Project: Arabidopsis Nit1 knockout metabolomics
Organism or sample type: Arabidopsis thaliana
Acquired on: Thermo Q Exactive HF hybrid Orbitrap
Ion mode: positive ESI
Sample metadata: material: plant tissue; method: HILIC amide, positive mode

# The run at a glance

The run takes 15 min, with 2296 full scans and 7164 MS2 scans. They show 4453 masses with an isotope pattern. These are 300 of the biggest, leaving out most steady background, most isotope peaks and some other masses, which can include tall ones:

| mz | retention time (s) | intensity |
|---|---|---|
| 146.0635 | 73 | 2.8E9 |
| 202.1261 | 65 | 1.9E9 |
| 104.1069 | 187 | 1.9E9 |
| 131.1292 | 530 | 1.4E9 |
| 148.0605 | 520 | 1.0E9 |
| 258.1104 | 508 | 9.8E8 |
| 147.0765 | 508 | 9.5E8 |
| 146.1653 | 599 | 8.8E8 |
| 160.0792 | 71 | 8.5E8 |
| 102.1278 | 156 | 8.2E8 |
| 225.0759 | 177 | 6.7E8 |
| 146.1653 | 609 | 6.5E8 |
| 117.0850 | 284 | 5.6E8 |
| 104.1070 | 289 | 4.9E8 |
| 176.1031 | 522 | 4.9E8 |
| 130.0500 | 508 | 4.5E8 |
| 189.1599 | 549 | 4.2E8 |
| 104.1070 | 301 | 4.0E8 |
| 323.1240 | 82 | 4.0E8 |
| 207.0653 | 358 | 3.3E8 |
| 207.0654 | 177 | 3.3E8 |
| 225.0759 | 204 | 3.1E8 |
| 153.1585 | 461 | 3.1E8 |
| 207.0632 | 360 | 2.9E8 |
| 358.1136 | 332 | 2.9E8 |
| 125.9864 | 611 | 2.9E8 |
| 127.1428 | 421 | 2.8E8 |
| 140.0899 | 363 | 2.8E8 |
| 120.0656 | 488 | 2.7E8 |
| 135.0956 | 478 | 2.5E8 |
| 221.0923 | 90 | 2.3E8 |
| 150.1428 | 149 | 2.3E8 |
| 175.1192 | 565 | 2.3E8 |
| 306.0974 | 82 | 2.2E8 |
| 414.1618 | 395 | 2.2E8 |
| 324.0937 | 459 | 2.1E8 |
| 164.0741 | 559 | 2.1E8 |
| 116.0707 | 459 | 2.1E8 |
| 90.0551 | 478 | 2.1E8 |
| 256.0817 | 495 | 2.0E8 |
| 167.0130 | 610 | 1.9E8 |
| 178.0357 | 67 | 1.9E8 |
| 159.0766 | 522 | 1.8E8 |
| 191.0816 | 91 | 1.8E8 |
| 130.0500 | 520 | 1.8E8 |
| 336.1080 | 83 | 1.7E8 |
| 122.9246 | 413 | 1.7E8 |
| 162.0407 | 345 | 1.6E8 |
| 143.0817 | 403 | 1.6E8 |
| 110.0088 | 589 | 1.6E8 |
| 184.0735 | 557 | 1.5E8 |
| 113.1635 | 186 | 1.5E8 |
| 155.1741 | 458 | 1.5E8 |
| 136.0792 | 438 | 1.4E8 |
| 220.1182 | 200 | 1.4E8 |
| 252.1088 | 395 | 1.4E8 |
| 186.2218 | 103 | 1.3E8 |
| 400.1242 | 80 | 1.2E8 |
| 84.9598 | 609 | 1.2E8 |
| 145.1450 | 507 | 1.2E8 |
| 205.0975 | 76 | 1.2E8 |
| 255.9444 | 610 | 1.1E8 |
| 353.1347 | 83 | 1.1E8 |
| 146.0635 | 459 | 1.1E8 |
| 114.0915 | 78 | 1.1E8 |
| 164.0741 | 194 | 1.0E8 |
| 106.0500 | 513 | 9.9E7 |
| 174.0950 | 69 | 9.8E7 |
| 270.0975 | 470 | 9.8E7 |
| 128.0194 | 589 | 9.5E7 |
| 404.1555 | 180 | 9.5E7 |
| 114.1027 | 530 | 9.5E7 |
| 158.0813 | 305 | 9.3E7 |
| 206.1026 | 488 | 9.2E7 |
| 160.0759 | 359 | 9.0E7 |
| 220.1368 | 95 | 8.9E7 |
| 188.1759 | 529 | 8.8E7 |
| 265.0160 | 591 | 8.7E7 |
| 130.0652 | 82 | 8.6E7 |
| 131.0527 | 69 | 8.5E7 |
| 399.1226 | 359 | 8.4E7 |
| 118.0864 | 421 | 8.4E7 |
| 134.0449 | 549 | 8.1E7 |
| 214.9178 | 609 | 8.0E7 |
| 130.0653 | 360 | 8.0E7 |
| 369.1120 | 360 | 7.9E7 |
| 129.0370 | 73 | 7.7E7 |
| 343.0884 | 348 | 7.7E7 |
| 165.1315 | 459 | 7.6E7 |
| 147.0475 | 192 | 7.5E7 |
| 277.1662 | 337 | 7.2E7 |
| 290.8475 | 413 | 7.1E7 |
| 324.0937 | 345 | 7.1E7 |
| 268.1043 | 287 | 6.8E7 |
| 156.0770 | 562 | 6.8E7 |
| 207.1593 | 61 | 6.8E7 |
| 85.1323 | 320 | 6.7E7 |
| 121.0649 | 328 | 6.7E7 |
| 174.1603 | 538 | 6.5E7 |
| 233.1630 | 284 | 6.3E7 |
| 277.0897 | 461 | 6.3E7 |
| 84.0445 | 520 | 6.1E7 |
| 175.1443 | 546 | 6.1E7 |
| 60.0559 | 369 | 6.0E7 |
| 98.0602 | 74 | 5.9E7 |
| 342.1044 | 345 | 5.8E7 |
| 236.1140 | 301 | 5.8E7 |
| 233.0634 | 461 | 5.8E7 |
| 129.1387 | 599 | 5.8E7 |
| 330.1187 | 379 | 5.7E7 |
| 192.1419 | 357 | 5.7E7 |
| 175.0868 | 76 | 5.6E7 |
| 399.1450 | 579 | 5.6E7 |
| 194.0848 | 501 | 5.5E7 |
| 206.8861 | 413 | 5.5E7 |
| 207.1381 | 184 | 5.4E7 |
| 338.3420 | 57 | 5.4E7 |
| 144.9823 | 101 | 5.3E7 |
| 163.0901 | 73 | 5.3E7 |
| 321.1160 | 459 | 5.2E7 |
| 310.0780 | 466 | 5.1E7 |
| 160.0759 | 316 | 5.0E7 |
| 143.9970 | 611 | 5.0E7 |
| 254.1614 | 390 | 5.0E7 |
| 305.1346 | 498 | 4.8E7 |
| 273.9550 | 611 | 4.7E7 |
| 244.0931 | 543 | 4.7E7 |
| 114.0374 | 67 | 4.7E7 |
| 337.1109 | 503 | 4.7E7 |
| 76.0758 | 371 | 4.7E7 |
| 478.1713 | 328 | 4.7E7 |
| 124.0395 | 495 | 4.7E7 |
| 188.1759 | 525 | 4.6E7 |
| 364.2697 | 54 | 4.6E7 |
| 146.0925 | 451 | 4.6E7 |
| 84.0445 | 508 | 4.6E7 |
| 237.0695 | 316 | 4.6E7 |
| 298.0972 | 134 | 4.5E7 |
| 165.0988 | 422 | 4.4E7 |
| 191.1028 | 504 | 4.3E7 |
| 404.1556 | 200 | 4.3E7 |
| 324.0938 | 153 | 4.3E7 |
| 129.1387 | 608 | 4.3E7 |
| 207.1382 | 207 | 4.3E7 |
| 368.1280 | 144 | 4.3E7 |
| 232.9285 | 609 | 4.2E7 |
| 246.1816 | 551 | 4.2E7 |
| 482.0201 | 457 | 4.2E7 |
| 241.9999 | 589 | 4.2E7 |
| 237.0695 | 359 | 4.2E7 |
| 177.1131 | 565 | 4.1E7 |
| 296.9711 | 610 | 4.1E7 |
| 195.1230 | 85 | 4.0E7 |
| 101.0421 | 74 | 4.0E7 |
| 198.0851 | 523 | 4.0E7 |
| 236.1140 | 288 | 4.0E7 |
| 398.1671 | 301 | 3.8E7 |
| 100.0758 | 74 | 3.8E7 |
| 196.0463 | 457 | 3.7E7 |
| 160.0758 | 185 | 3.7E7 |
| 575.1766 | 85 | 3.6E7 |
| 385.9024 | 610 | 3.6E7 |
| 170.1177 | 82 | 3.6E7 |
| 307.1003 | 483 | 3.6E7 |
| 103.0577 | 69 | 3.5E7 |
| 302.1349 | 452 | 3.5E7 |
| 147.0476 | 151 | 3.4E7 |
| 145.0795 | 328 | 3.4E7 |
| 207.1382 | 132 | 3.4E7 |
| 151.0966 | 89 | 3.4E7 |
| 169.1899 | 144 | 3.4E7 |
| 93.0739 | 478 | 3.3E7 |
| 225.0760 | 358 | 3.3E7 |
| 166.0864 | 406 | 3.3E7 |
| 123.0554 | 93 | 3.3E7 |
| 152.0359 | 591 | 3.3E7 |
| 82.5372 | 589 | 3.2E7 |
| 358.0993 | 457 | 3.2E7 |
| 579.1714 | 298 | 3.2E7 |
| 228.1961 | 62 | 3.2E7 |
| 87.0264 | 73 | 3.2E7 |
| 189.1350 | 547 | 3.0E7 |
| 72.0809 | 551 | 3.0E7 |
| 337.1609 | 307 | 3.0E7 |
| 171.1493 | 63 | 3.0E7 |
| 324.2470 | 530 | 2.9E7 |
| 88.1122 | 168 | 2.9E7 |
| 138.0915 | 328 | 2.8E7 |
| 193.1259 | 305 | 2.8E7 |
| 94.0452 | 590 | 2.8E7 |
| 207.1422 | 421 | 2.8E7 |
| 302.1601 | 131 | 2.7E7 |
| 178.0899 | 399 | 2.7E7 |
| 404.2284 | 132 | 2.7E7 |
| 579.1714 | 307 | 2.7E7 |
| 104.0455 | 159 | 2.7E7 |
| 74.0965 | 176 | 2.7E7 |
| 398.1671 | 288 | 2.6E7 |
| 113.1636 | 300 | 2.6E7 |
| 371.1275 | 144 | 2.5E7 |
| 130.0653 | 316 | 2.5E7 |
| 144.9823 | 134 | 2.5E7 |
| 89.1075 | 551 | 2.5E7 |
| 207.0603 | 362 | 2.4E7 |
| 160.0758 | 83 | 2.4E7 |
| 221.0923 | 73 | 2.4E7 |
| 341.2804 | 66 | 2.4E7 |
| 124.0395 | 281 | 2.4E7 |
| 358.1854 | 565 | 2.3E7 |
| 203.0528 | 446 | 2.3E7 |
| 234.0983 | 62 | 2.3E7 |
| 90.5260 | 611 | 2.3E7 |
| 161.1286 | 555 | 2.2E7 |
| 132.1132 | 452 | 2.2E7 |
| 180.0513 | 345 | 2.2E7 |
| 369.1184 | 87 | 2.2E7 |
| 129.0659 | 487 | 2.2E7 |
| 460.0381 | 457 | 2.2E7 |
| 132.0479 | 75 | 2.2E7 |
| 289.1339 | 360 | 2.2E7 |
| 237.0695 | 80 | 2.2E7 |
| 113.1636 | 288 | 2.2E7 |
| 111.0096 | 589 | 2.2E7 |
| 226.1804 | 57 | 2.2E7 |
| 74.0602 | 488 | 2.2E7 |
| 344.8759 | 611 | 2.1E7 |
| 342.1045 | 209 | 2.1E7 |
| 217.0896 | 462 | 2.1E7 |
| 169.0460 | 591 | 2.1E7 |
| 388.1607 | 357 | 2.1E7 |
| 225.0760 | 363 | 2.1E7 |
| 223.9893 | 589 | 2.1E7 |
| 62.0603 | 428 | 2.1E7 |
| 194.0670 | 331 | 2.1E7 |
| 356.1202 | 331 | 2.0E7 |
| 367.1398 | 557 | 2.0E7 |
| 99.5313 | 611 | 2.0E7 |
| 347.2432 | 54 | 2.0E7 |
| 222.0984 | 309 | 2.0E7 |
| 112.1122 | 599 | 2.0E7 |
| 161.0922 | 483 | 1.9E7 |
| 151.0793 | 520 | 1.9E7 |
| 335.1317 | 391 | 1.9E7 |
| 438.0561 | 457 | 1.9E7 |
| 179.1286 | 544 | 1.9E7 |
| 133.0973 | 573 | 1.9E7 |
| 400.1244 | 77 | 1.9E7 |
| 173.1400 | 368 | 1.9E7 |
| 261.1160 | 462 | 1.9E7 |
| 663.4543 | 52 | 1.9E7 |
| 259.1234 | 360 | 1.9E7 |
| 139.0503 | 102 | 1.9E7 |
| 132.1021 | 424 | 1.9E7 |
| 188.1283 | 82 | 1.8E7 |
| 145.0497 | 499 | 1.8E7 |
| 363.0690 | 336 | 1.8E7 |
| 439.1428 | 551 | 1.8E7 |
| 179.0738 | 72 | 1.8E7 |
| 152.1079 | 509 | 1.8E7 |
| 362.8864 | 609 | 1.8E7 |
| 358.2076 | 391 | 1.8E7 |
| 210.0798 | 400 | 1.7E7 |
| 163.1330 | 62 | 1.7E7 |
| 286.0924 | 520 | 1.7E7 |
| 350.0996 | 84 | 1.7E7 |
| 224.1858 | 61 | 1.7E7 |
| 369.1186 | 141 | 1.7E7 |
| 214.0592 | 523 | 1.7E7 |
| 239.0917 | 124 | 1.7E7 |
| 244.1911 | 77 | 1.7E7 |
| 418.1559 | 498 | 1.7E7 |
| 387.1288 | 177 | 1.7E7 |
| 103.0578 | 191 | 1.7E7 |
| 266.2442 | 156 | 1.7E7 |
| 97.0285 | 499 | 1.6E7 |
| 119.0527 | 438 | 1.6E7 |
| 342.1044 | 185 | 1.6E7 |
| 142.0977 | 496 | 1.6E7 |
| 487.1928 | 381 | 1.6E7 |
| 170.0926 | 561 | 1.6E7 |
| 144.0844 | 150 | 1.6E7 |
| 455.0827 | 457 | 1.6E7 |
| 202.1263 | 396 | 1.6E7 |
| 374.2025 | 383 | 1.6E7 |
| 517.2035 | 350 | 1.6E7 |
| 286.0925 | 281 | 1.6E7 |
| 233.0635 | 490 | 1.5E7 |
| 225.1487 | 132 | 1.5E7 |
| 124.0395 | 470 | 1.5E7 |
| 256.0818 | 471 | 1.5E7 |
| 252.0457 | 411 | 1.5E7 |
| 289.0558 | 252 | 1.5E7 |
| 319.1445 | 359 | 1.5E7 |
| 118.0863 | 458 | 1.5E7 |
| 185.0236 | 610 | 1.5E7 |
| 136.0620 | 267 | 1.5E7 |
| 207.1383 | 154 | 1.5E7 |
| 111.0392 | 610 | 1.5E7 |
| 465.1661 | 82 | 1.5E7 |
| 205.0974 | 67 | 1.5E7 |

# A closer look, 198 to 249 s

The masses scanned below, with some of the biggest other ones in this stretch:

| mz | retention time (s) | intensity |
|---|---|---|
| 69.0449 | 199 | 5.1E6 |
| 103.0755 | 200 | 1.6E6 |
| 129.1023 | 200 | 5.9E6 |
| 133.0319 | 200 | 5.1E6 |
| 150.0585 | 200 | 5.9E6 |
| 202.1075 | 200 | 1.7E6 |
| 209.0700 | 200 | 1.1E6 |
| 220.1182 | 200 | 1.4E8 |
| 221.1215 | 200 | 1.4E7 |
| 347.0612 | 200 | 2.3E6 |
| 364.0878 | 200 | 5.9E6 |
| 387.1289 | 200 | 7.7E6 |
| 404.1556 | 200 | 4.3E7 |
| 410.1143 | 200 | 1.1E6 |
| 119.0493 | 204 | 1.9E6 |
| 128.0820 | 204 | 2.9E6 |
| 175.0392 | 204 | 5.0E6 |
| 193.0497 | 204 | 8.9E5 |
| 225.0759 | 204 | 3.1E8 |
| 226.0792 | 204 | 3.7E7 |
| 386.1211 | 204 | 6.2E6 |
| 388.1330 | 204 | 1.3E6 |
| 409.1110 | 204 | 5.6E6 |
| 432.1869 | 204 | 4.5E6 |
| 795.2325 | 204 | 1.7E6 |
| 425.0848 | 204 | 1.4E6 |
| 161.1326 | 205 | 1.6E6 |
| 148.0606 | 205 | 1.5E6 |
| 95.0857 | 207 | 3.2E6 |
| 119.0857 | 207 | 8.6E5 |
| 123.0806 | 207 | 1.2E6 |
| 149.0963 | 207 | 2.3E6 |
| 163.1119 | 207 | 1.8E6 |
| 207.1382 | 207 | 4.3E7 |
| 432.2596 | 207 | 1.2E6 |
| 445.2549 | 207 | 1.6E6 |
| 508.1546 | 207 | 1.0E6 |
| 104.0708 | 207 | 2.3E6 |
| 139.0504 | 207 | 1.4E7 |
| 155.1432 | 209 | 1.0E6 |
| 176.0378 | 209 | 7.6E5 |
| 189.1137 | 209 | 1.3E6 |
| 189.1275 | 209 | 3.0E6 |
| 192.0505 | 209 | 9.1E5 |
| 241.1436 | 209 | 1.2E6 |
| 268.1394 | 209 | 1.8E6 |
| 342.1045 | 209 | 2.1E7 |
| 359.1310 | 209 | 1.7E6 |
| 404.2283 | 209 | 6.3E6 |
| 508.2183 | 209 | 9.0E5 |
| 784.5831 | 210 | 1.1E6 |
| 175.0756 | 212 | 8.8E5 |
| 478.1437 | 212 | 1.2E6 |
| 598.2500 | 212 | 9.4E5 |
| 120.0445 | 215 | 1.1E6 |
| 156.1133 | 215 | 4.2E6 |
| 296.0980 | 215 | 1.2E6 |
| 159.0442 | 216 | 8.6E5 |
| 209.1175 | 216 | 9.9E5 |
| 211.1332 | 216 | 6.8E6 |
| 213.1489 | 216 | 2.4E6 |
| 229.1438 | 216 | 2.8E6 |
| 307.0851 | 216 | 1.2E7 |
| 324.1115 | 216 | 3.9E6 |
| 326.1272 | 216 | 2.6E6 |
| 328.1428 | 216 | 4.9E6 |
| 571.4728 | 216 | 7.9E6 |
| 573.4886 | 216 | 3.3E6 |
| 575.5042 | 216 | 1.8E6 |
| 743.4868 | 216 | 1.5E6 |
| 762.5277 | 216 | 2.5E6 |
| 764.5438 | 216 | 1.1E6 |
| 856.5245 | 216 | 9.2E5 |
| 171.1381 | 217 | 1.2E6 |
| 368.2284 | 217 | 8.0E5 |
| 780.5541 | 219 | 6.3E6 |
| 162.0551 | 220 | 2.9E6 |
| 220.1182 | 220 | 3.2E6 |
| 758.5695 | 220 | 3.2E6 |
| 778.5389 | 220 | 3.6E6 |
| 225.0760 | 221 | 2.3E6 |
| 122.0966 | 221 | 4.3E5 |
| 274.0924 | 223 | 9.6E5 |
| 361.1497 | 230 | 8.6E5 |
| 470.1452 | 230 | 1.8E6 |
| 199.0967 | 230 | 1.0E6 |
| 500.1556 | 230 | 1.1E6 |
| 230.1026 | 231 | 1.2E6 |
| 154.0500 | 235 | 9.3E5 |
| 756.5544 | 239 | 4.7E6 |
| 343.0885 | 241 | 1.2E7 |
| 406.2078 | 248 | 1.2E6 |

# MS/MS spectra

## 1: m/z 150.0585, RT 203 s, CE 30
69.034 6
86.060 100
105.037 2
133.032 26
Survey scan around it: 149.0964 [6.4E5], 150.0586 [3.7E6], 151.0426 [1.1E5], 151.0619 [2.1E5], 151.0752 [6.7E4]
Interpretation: Likely formula C5H11NO2S ([M+H]+, ion C5H12NO2S+).
Assigned peaks:
  133.032 = C5H9O2S+ (NH3 lost)
  86.060 = C4H8NO+ (CH4OS lost)
  69.034 = C4H5O+
Chance of each structure for C5H11NO2S [M+H]+:
  0.11 4-methylsulfinylbutanamide, CS(=O)CCCC(N)=O
  0.89 other

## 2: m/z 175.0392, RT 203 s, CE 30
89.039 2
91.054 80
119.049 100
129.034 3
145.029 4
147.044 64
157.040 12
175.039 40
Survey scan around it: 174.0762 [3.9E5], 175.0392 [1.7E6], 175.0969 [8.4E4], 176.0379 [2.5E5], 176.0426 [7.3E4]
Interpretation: Composition C10H7O3+; not identified further. Possibly formed in the source.
Assigned peaks:
  175.039 = C10H7O3+ (precursor)
  147.044 = C9H7O2+ (CO lost)
  145.029 = C9H5O2+ (CH2O lost)
  119.049 = C8H7O+ (C2O2 lost)
  91.054 = C7H7+ (C3O3 lost)

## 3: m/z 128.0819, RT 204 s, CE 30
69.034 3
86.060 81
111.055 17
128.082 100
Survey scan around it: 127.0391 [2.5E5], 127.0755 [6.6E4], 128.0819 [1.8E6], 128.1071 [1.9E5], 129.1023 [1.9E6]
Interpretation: Composition C5H10N3O+; not identified further.
Assigned peaks:
  128.082 = C5H10N3O+ (precursor)
  111.055 = C5H7N2O+ (NH3 lost)
  86.060 = C4H8NO+ (CH2N2 lost)

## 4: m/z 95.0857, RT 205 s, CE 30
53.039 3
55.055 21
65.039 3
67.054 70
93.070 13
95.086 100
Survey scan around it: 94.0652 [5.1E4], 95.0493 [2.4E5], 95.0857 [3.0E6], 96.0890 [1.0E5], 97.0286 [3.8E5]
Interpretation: Composition C7H11+; not identified further.
Assigned peaks:
  95.086 = C7H11+ (precursor)
  67.054 = C5H7+ (C2H4 lost)
  55.055 = C4H7+ (C3H4 lost)

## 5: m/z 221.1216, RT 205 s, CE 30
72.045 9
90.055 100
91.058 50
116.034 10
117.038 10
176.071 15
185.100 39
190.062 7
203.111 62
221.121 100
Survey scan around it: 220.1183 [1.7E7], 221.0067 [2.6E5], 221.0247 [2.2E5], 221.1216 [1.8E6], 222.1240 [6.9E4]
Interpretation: Composition C9H18NO5+; not identified further. What was isolated is the M+1 isotope of that ion.

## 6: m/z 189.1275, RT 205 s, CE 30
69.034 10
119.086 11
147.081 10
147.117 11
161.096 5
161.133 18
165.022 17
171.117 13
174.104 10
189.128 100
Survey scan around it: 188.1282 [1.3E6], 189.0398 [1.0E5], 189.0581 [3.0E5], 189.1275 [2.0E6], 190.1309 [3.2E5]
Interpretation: Composition C13H17O+; not identified further. Possibly formed in the source.
Assigned peaks:
  189.128 = C13H17O+ (precursor)
  174.104 = C12H14O+•
  171.117 = C13H15+ (H2O lost)
  161.133 = C12H17+ (CO lost)
  161.096 = C11H13O+ (C2H4 lost)
  147.117 = C11H15+ (C2H2O lost)
  147.081 = C10H11O+ (C3H6 lost)
  119.086 = C9H11+ (C4H6O lost)
  69.034 = C4H5O+

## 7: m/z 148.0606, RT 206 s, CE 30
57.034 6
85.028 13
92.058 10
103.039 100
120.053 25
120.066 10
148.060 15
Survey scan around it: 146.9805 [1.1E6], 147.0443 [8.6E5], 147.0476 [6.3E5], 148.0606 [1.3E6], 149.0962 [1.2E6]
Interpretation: Composition C5H10NO4+; not identified further.
Assigned peaks:
  148.060 = C5H10NO4+ (precursor)
  120.066 = C4H10NO3+ (CO lost)
  103.039 = C4H7O3+ (CH3NO lost)
  85.028 = C4H5O2+ (CH5NO2 lost)
  57.034 = C3H5O+ (C2H5NO3 lost)
Chance of each structure:
  0.12 (5-oxooxolan-2-yl) formate, O=COC1CCC(=O)O1 as [M+NH4]+
  0.07 2,3-dihydroxyoxolane-2-carboxamide, NC(=O)C1(O)OCCC1O as [M+H]+
  0.81 other

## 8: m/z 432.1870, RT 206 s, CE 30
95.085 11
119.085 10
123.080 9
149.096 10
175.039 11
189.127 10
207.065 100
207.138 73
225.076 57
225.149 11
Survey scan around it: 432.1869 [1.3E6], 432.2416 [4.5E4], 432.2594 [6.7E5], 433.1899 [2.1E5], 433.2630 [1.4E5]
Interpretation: Likely formula C19H26O10 ([M+NH4]+, ion C19H30NO10+).
Assigned peaks:
  225.149 = C13H21O3+
  225.076 = C11H13O5+
  207.138 = C13H19O2+
  207.065 = C11H11O4+
  189.127 = C13H17O+
  175.039 = C10H7O3+
  149.096 = C10H13O+
  123.080 = C8H11O+
  119.085 = C9H11+
  95.085 = C7H11+
Chance of each structure for C19H26O10 [M+NH4]+:
  0.14 CCOC1OC(COC(=O)C=Cc2cc(OC)c(O)c(OC)c2)C(O)C(O)C1O (in silico)
  0.05 CCOC1OC(CO)C(O)C(O)C1OC(=O)C=Cc1cc(OC)c(O)c(OC)c1
  0.81 other

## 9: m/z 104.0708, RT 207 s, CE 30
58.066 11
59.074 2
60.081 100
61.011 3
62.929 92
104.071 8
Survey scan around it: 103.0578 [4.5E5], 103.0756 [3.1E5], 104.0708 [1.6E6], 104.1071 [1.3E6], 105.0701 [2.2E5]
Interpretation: Likely formula C4H9NO2 ([M+H]+, ion C4H10NO2+).
Assigned peaks:
  104.071 = C4H10NO2+ (precursor)
  60.081 = C3H10N+ (CO2 lost)
  58.066 = C3H8N+ (CH2O2 lost)
Chance of each structure for C4H9NO2 [M+H]+:
  0.23 N-Ethylglycine, CCNCC(=O)O
  0.11 2-aminobutyric acid, CCC(N)C(=O)O
  0.06 Dimethylglycine, CN(C)CC(=O)O
  0.04 Methyl L-alaninate, COC(=O)C(C)N
  0.56 other

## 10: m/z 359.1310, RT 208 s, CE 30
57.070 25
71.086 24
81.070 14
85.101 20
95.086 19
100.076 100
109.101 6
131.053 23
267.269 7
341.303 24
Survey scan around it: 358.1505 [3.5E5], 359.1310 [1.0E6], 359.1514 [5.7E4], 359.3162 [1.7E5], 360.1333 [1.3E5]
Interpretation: Composition C12H27N2O6S2+; not identified further. This ion alone may not settle the call.
Assigned peaks:
  131.053 = C6H11OS+
  109.101 = C8H13+
  100.076 = C5H10NO+
  95.086 = C7H11+
  85.101 = C6H13+
  81.070 = C6H9+
  71.086 = C5H11+
  57.070 = C4H9+

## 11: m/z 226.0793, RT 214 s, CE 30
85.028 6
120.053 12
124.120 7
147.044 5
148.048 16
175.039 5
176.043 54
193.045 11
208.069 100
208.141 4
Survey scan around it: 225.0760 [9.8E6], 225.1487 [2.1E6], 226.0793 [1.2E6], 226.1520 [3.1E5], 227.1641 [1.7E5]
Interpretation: Composition C11H13O5+; not identified further. What was isolated is the M+1 isotope of that ion.

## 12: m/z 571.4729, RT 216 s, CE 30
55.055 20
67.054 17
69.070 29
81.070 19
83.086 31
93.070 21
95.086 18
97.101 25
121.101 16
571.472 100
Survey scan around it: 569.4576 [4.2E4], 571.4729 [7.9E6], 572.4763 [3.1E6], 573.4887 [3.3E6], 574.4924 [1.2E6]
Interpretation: Composition C37H63O4+; not identified further. Likely class: Glycerolipids.
Assigned peaks:
  571.472 = C37H63O4+ (precursor)
  121.101 = C9H13+
  97.101 = C7H13+
  95.086 = C7H11+
  93.070 = C7H9+
  83.086 = C6H11+
  81.070 = C6H9+
  69.070 = C5H9+
  67.054 = C5H7+
  55.055 = C4H7+

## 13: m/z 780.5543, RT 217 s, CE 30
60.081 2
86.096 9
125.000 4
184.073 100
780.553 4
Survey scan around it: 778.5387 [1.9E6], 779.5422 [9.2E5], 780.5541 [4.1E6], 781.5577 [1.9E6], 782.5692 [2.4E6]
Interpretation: Level 3: PC 36:5 | C44H78NO8P | [M+H]+.
Assigned peaks:
  780.553 = C44H79NO8P+ (precursor)
  184.073 = C5H15NO4P+
  125.000 = C2H6O4P+
  86.096 = C5H12N+

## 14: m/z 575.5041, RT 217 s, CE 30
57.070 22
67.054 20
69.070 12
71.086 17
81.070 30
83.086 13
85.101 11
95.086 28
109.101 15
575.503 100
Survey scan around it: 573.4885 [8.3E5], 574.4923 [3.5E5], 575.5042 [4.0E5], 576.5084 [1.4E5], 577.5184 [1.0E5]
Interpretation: Likely formula C37H68O5 ([M+H-H2O]+, ion C37H67O4+).
Assigned peaks:
  575.503 = C37H67O4+ (precursor)
  109.101 = C8H13+
  95.086 = C7H11+
  85.101 = C6H13+
  83.086 = C6H11+
  81.070 = C6H9+
  71.086 = C5H11+
  69.070 = C5H9+
  67.054 = C5H7+
  57.070 = C4H9+

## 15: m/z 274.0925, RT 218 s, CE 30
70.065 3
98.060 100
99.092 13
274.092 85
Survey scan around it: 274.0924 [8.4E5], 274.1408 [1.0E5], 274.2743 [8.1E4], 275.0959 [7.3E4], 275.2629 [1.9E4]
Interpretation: Level 4: C11H15NO7 | [M+H]+.
Assigned peaks:
  274.092 = C11H16NO7+ (precursor)
  98.060 = C5H8NO+

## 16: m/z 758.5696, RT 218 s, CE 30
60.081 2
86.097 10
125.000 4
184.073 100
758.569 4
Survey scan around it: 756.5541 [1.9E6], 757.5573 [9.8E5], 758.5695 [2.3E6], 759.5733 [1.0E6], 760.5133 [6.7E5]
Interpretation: Fragments are those of a phosphatidylcholine. Mass fits PC 34:2, C42H80NO8P, as [M+H]+.
Assigned peaks:
  758.569 = C42H81NO8P+ (precursor)
  184.073 = C5H15NO4P+
  86.097 = C5H12N+

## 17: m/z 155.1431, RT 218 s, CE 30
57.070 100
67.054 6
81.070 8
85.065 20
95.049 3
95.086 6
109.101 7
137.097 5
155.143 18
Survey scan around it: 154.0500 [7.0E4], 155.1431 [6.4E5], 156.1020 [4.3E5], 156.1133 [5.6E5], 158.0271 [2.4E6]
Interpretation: Likely formula C10H18O ([M+H]+, ion C10H19O+).
Assigned peaks:
  155.143 = C10H19O+ (precursor)
  109.101 = C8H13+ (C2H6O lost)
  95.086 = C7H11+ (C3H8O lost)
  85.065 = C5H9O+ (C5H10 lost)
  81.070 = C6H9+ (C4H10O lost)
  67.054 = C5H7+ (C5H12O lost)
  57.070 = C4H9+ (C6H10O lost)

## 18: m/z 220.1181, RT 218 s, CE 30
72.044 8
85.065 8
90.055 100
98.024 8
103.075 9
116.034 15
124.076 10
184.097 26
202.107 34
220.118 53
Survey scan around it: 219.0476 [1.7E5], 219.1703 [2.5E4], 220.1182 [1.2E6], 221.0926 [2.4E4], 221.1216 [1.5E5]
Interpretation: [M+H]+ of pantothenic acid (C9H17NO5); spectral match. C(=O)(NCCC(=O)O)C(O)C(C)(C)CO.
Assigned peaks:
  220.118 = C9H18NO5+ (precursor)
  202.107 = C9H16NO4+ (H2O lost)
  184.097 = C9H14NO3+ (2 H2O lost)
  124.076 = C7H10NO+
  116.034 = C4H6NO3+ from *C(=O)NCCC(=O)O
  103.075 = C5H11O2+ from *C(O)C(C)(C)CO
  98.024 = C4H4NO2+
  90.055 = C3H8NO2+
  85.065 = C5H9O+
  72.044 = C3H6NO+

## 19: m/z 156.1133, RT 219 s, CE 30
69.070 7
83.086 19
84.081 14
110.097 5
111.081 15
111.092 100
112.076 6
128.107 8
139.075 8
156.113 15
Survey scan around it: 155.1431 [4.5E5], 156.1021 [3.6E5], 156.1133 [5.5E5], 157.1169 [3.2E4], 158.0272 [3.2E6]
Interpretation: Likely formula C7H13N3O ([M+H]+, ion C7H14N3O+).
Assigned peaks:
  156.113 = C7H14N3O+ (precursor)
  112.076 = C6H10NO+ (CH4N2 lost)
  111.092 = C6H11N2+ (CH3NO lost)
  84.081 = C5H10N+ (C2H4N2O lost)
  83.086 = C6H11+ (CH3N3O lost)
  69.070 = C5H9+ (C2H5N3O lost)

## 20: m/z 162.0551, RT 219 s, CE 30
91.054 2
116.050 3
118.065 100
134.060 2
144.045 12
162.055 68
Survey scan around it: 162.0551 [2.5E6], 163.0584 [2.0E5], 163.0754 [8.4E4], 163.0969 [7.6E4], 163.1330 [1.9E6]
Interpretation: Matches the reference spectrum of Indole-3-carboxylic acid. Formula C9H7NO2, ion [M+H]+, structure O=C(O)c1c[nH]c2ccccc12.
Assigned peaks:
  162.055 = C9H8NO2+ (precursor)
  144.045 = C9H6NO+ (H2O lost)
  134.060 = C8H8NO+ (CO lost)
  118.065 = C8H8N+ (CO2 lost)
  116.050 = C8H6N+ (CH2O2 lost)
  91.054 = C7H7+ (C2HNO2 lost)

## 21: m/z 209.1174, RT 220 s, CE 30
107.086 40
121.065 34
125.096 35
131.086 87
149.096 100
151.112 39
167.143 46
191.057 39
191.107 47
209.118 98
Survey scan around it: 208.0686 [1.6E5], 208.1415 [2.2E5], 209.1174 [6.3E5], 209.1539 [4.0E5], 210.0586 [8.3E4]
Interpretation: Composition C12H17O3+; not identified further.
Assigned peaks:
  209.118 = C12H17O3+ (precursor)
  191.107 = C12H15O2+ (H2O lost)
  151.112 = C10H15O+ (C2H2O2 lost)
  149.096 = C10H13O+ (C2H4O2 lost)
  131.086 = C10H11+ (C2H6O3 lost)
  125.096 = C8H13O+ (C4H4O2 lost)
  121.065 = C8H9O+ (C4H8O2 lost)
  107.086 = C8H11+

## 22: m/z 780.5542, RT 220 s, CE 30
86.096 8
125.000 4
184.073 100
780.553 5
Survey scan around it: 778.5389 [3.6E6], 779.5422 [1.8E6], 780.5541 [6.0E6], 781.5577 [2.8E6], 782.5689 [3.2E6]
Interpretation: Comes out with scan 16, and the two masses fit one molecule, C42H80NO8P, as [M+H]+ there and [M+Na]+ here. Going by this scan only: [M+H]+ of PC 36:5, C44H78NO8P (rule-based lipid annotation).
Assigned peaks:
  780.553 = C44H79NO8P+ (precursor)
  184.073 = C5H15NO4P+
  86.096 = C5H12N+

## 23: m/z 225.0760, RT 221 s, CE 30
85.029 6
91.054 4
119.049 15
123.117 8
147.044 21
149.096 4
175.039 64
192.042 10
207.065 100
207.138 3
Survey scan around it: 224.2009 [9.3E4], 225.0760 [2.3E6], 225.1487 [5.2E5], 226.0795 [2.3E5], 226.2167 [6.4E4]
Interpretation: Level 2: Sinapic acid | C11H12O5 | [M+H]+ | COc1cc(C=CC(=O)O)cc(OC)c1O.
Assigned peaks:
  207.065 = C11H11O4+ (H2O lost)
  192.042 = C10H8O4+•
  175.039 = C10H7O3+
  147.044 = C9H7O2+ coumaroyl acylium
  119.049 = C8H7O+
  91.054 = C7H7+ benzyl/tropylium

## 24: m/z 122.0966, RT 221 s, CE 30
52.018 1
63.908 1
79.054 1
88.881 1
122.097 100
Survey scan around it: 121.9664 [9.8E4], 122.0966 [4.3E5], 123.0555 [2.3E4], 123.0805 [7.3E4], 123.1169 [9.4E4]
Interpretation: Likely formula C8H11N ([M+H]+, ion C8H12N+).
Assigned peaks:
  122.097 = C8H12N+ (precursor)
  79.054 = C6H7+ (C2H5N lost)
  52.018 = C3H2N+ (C5H10 lost)
Chance of each structure for C8H11N [M+H]+:
  0.30 2,6-Xylidine, Cc1cccc(C)c1N
  0.70 other

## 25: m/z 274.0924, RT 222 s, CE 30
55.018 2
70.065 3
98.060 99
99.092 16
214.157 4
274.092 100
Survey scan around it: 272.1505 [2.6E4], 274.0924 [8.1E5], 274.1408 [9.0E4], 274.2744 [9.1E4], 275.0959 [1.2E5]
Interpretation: Formula only (level 4): C11H15NO7, [M+H]+.
Assigned peaks:
  274.092 = C11H16NO7+ (precursor)
  98.060 = C5H8NO+

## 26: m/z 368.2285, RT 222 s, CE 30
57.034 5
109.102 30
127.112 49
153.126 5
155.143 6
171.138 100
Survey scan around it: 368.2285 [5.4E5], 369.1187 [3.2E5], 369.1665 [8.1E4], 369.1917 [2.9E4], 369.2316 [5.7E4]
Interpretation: Likely formula C16H30O8 ([M+NH4]+, ion C16H34NO8+).
Assigned peaks:
  171.138 = C10H19O2+
  155.143 = C10H19O+
  127.112 = C8H15O+
  109.102 = C8H13+
  57.034 = C3H5O+

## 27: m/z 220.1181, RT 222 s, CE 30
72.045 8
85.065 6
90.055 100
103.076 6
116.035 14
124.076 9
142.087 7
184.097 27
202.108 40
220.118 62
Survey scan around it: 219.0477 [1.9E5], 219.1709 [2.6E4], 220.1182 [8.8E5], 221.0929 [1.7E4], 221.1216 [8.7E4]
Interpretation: [M+H]+ of pantothenic acid (C9H17NO5); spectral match. CC(C)(CO)C(O)C(=O)NCCC(=O)O.
Assigned peaks:
  220.118 = C9H18NO5+ (precursor)
  202.108 = C9H16NO4+ (H2O lost)
  184.097 = C9H14NO3+ (2 H2O lost)
  142.087 = C7H12NO2+ (C2H6O3 lost)
  124.076 = C7H10NO+
  116.035 = C4H6NO3+ from *C(=O)NCCC(=O)O
  103.076 = C5H11O2+ from *C(O)C(C)(C)CO
  90.055 = C3H8NO2+
  85.065 = C5H9O+
  72.045 = C3H6NO+

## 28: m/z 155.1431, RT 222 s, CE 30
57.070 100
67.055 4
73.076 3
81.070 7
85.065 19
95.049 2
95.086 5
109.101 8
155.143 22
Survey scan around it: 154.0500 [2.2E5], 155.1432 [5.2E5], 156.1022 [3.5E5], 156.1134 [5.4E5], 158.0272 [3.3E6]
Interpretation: Likely formula C10H18O ([M+H]+, ion C10H19O+).
Assigned peaks:
  155.143 = C10H19O+ (precursor)
  109.101 = C8H13+ (C2H6O lost)
  95.086 = C7H11+ (C3H8O lost)
  85.065 = C5H9O+ (C5H10 lost)
  81.070 = C6H9+ (C4H10O lost)
  67.055 = C5H7+ (C5H12O lost)
  57.070 = C4H9+ (C6H10O lost)

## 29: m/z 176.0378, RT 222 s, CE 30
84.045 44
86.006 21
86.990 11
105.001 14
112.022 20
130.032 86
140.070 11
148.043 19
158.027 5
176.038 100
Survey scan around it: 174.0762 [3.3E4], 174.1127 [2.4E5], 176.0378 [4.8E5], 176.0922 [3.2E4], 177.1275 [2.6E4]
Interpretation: Composition C6H10NO3S+; not identified further. Likely class: Carboxylic acids and derivatives.
Assigned peaks:
  176.038 = C6H10NO3S+ (precursor)
  158.027 = C6H8NO2S+ (H2O lost)
  148.043 = C5H10NO2S+ (CO lost)
  130.032 = C5H8NOS+ (CH2O2 lost)
  112.022 = C5H6NS+ (CH2O2 + H2O lost)
  105.001 = C3H5O2S+ (C3H5NO lost)
  86.990 = C3H3OS+ (C3H7NO2 lost)
  86.006 = C3H4NS+ (C3H6O3 lost)
  84.045 = C4H6NO+ (C2H4O2S lost)
Chance of each structure:
  0.35 2-acetyl-1,3-thiazolidine-4-carboxylic acid, CC(=O)C1NC(C(=O)O)CS1 as [M+H]+
  0.04 2-(1,2-dihydroxyethyl)-1,3-thiazolidine-4-carboxylic acid, O=C(O)C1CSC(C(O)CO)N1 as [M+H-H2O]+
  0.03 O=CCC1NC(C(=O)O)CS1 as [M+H]+ (in silico)
  0.58 other

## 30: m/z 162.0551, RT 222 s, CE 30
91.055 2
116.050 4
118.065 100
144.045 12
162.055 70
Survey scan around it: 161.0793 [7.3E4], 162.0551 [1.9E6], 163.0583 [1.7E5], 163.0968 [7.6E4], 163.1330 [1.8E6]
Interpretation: Putatively Indole-3-carboxylic acid (C9H7NO2, [M+H]+): O=C(O)c1c[nH]c2ccccc12.
Assigned peaks:
  162.055 = C9H8NO2+ (precursor)
  144.045 = C9H6NO+ (H2O lost)
  118.065 = C8H8N+ (CO2 lost)
  116.050 = C8H6N+ (CH2O2 lost)
  91.055 = C7H7+ (C2HNO2 lost)

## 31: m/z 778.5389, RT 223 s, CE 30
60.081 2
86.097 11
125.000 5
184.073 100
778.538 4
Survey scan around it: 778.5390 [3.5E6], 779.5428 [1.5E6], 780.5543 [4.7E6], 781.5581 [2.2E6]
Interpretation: [M+H]+ of PC 36:6, C44H76NO8P (rule-based lipid annotation).
Assigned peaks:
  778.538 = C44H77NO8P+ (precursor)
  184.073 = C5H15NO4P+
  125.000 = C2H6O4P+
  86.097 = C5H12N+

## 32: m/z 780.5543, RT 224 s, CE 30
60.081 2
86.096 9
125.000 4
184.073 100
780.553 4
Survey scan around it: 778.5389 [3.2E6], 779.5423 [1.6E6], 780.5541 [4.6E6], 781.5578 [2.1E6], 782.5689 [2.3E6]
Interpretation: Comes out with scan 16, and the two masses fit one molecule, C42H80NO8P, as [M+H]+ there and [M+Na]+ here. Going by this scan only: Level 3: PC 36:5 | C44H78NO8P | [M+H]+. Sum composition; the individual chains are not resolved.
Assigned peaks:
  780.553 = C44H79NO8P+ (precursor)
  184.073 = C5H15NO4P+
  125.000 = C2H6O4P+
  86.096 = C5H12N+

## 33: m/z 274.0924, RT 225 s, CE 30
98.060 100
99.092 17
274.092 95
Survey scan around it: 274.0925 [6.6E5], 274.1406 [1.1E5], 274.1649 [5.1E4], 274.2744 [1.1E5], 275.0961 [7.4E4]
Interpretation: Level 4: C11H15NO7 | [M+H]+.
Assigned peaks:
  274.092 = C11H16NO7+ (precursor)
  98.060 = C5H8NO+

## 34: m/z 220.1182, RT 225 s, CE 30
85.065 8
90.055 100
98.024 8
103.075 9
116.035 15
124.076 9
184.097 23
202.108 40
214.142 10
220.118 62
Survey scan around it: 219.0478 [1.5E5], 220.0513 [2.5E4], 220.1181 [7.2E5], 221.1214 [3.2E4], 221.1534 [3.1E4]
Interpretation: C9H17NO5, seen as [M+H]+. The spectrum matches pantothenic acid, CC(C)(CO)C(O)C(=O)NCCC(=O)O (MSI level 2).
Assigned peaks:
  220.118 = C9H18NO5+ (precursor)
  202.108 = C9H16NO4+ (H2O lost)
  184.097 = C9H14NO3+ (2 H2O lost)
  124.076 = C7H10NO+
  116.035 = C4H6NO3+ from *C(=O)NCCC(=O)O
  103.075 = C5H11O2+ from *C(O)C(C)(C)CO
  98.024 = C4H4NO2+
  90.055 = C3H8NO2+
  85.065 = C5H9O+

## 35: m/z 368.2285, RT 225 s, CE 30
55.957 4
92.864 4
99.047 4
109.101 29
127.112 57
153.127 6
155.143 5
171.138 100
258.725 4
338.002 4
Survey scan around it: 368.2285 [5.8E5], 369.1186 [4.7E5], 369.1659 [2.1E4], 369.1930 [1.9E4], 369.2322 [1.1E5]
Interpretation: Likely formula C16H30O8 ([M+NH4]+, ion C16H34NO8+).
Assigned peaks:
  171.138 = C10H19O2+
  155.143 = C10H19O+
  153.127 = C10H17O+
  127.112 = C8H15O+
  109.101 = C8H13+

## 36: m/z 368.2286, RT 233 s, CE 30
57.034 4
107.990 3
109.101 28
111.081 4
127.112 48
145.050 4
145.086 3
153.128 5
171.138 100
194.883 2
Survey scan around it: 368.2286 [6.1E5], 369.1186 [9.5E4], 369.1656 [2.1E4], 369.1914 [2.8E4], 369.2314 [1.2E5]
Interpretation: Likely formula C16H30O8 ([M+NH4]+, ion C16H34NO8+).
Assigned peaks:
  171.138 = C10H19O2+
  153.128 = C10H17O+
  145.050 = C6H9O4+
  127.112 = C8H15O+
  111.081 = C7H11O+
  109.101 = C8H13+

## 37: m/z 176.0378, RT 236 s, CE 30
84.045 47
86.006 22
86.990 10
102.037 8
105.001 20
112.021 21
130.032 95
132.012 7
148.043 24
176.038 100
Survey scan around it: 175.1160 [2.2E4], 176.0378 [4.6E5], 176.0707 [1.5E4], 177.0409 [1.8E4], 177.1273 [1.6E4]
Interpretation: Composition C6H10NO3S+; not identified further.
Assigned peaks:
  176.038 = C6H10NO3S+ (precursor)
  148.043 = C5H10NO2S+ (CO lost)
  132.012 = C4H6NO2S+ (C2H4O lost)
  130.032 = C5H8NOS+ (CH2O2 lost)
  112.021 = C5H6NS+ (CH2O2 + H2O lost)
  105.001 = C3H5O2S+ (C3H5NO lost)
  102.037 = C4H8NS+ (C2H2O3 lost)
  86.990 = C3H3OS+ (C3H7NO2 lost)
  86.006 = C3H4NS+ (C3H6O3 lost)
  84.045 = C4H6NO+ (C2H4O2S lost)

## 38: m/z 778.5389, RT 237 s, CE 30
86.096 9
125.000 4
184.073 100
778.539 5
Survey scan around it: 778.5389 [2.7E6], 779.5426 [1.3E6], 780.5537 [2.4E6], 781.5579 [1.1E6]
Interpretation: Likely formula C44H76NO8P ([M+H]+, ion C44H77NO8P+).
Assigned peaks:
  778.539 = C44H77NO8P+ (precursor)
  184.073 = C5H15NO4P+
  125.000 = C2H6O4P+
  86.096 = C5H12N+

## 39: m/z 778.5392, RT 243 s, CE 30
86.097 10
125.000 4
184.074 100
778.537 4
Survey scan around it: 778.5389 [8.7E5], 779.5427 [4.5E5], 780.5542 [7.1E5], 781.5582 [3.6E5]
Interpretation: Likely formula C44H76NO8P ([M+H]+, ion C44H77NO8P+).
Assigned peaks:
  778.537 = C44H77NO8P+ (precursor)
  184.074 = C5H15NO4P+
  125.000 = C2H6O4P+
  86.097 = C5H12N+

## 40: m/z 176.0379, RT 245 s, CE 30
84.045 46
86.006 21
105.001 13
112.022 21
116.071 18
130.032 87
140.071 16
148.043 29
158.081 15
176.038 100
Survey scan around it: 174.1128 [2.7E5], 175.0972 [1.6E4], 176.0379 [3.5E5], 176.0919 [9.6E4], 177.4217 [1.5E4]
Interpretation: Composition C6H10NO3S+; not identified further.
Assigned peaks:
  176.038 = C6H10NO3S+ (precursor)
  148.043 = C5H10NO2S+ (CO lost)
  130.032 = C5H8NOS+ (CH2O2 lost)
  116.071 = C5H10NO2+ (COS lost)
  112.022 = C5H6NS+ (CH2O2 + H2O lost)
  105.001 = C3H5O2S+ (C3H5NO lost)
  86.006 = C3H4NS+ (C3H6O3 lost)
  84.045 = C4H6NO+ (C2H4O2S lost)

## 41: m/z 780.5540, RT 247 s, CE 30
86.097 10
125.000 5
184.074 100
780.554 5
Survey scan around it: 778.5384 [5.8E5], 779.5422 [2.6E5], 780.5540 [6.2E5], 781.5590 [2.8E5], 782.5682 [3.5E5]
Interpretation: This mass peaks at the same time as that of scan 16, and together they fit one molecule, C42H80NO8P, as [M+H]+ there and [M+Na]+ here. Going by this scan only: Likely formula C44H78NO8P ([M+H]+, ion C44H79NO8P+).
Assigned peaks:
  780.554 = C44H79NO8P+ (precursor)
  184.074 = C5H15NO4P+
  125.000 = C2H6O4P+
  86.097 = C5H12N+

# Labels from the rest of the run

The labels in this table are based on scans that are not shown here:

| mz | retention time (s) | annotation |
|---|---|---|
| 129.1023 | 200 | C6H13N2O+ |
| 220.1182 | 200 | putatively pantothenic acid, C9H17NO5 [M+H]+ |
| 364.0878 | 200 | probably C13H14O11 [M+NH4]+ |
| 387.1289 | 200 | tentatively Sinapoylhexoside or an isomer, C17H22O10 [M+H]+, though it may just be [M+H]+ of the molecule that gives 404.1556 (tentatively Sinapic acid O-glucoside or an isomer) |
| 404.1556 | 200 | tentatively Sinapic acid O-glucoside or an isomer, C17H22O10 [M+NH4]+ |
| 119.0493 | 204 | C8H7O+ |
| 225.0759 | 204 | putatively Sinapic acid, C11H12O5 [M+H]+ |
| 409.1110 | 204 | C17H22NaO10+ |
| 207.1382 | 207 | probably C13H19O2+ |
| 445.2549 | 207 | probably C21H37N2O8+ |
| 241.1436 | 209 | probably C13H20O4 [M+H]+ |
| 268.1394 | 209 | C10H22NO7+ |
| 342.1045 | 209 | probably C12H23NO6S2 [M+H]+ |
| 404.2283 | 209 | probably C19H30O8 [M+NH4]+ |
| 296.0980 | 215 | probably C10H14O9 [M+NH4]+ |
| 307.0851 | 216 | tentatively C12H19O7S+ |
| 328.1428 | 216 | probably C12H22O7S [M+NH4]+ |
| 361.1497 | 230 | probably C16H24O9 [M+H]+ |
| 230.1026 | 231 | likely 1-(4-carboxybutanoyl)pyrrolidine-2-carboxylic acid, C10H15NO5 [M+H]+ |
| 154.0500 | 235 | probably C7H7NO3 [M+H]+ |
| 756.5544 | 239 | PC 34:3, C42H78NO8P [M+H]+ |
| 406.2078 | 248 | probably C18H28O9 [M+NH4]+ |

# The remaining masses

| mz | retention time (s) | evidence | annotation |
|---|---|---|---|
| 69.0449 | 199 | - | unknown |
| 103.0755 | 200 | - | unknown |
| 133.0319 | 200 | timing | probably [M+H-NH3]+ of the molecule that gives 150.0585 (C5H11NO2S) |
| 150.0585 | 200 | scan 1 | probably C5H11NO2S [M+H]+ |
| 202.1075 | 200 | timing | probably [M+H-H2O]+ of the molecule that gives 220.1182 (putatively pantothenic acid) |
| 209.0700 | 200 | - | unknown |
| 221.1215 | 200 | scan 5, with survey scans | probably an isotope peak of 220.1182 |
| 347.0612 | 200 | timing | probably [M+H]+ of the molecule that gives 364.0878 (C13H14O11) |
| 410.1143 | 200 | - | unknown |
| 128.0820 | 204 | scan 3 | C5H10N3O+ |
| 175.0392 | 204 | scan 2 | C10H7O3+ |
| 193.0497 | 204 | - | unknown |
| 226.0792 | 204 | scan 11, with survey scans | probably an isotope peak of 225.0759 |
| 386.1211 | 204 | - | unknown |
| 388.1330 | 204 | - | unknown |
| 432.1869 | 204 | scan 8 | probably C19H26O10 [M+NH4]+ |
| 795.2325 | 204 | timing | probably [2M+Na]+ of the molecule that gives 409.1110 (C17H22O10) |
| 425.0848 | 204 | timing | probably [M+K]+ of the molecule that gives 409.1110 (C17H22O10) |
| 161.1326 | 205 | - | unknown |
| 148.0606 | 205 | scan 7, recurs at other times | C5H10NO4+ (perhaps background, or a peak's tail) |
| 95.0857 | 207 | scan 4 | C7H11+ |
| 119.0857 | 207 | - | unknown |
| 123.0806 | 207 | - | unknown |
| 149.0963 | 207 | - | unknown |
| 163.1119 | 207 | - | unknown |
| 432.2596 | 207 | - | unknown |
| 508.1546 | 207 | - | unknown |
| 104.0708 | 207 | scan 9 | probably C4H9NO2 [M+H]+ |
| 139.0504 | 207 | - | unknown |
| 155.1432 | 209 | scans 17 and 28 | probably C10H18O [M+H]+ |
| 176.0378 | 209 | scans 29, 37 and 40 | C6H10NO3S+ |
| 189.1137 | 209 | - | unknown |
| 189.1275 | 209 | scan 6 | C13H17O+ |
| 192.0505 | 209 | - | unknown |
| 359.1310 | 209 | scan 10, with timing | probably [M+NH4]+ of the molecule that gives 342.1045 (C12H23NO6S2) |
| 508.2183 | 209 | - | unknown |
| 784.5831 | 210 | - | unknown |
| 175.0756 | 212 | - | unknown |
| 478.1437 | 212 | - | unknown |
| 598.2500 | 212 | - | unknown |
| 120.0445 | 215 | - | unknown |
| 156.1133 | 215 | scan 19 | probably C7H13N3O [M+H]+ |
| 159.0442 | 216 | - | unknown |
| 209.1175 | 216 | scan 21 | C12H17O3+ |
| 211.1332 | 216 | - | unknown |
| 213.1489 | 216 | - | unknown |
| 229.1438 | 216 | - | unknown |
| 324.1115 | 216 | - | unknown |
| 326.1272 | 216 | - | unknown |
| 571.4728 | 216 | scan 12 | C37H63O4+ |
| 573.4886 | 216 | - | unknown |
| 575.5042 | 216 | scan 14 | probably C37H68O5 [M+H-H2O]+ |
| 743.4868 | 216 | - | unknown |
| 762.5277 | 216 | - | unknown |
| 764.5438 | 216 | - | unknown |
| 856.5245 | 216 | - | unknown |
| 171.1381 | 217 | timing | probably an in-source fragment of the molecule that gives 368.2284 (C16H30O8) |
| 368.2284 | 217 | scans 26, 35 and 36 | probably C16H30O8 [M+NH4]+ |
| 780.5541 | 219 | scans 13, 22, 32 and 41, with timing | PC 36:5, C44H78NO8P [M+H]+, though it may just be [M+Na]+ of the molecule that gives 758.5695 (PC 34:2) |
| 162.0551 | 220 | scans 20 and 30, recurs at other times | putatively Indole-3-carboxylic acid, C9H7NO2 [M+H]+ (perhaps background, or a peak's tail) |
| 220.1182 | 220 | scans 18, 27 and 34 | putatively pantothenic acid, C9H17NO5 [M+H]+ |
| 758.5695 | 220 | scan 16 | PC 34:2, C42H80NO8P [M+H]+ |
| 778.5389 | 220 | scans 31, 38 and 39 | PC 36:6, C44H76NO8P [M+H]+ |
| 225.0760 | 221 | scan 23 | putatively Sinapic acid, C11H12O5 [M+H]+ |
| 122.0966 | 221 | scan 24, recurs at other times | probably C8H11N [M+H]+ (perhaps background, or a peak's tail) |
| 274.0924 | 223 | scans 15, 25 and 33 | probably C11H15NO7 [M+H]+ |
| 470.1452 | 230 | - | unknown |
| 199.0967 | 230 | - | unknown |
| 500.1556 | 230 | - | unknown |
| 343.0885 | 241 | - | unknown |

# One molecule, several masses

- At 200 s, 2 masses probably come from one molecule, putatively pantothenic acid (C9H17NO5): 220.1182 [M+H]+ and 202.1075 [M+H-H2O]+.
- At 200 s, 2 masses probably come from one molecule, C5H11NO2S: 150.0585 [M+H]+ and 133.0319 [M+H-NH3]+.
- At 200 s, 2 masses probably come from one molecule, C13H14O11: 364.0878 [M+NH4]+ and 347.0612 [M+H]+.
- At 204 s, 3 masses probably come from one molecule, C17H22O10: 409.1110 [M+Na]+, 425.0848 [M+K]+ and 795.2325 [2M+Na]+.
- At 209 s, 2 masses probably come from one molecule, C12H23NO6S2: 342.1045 [M+H]+ and 359.1310 [M+NH4]+.
- At 217 s, 2 masses probably come from one molecule, C16H30O8: 368.2284 [M+NH4]+ and 171.1381 fragment.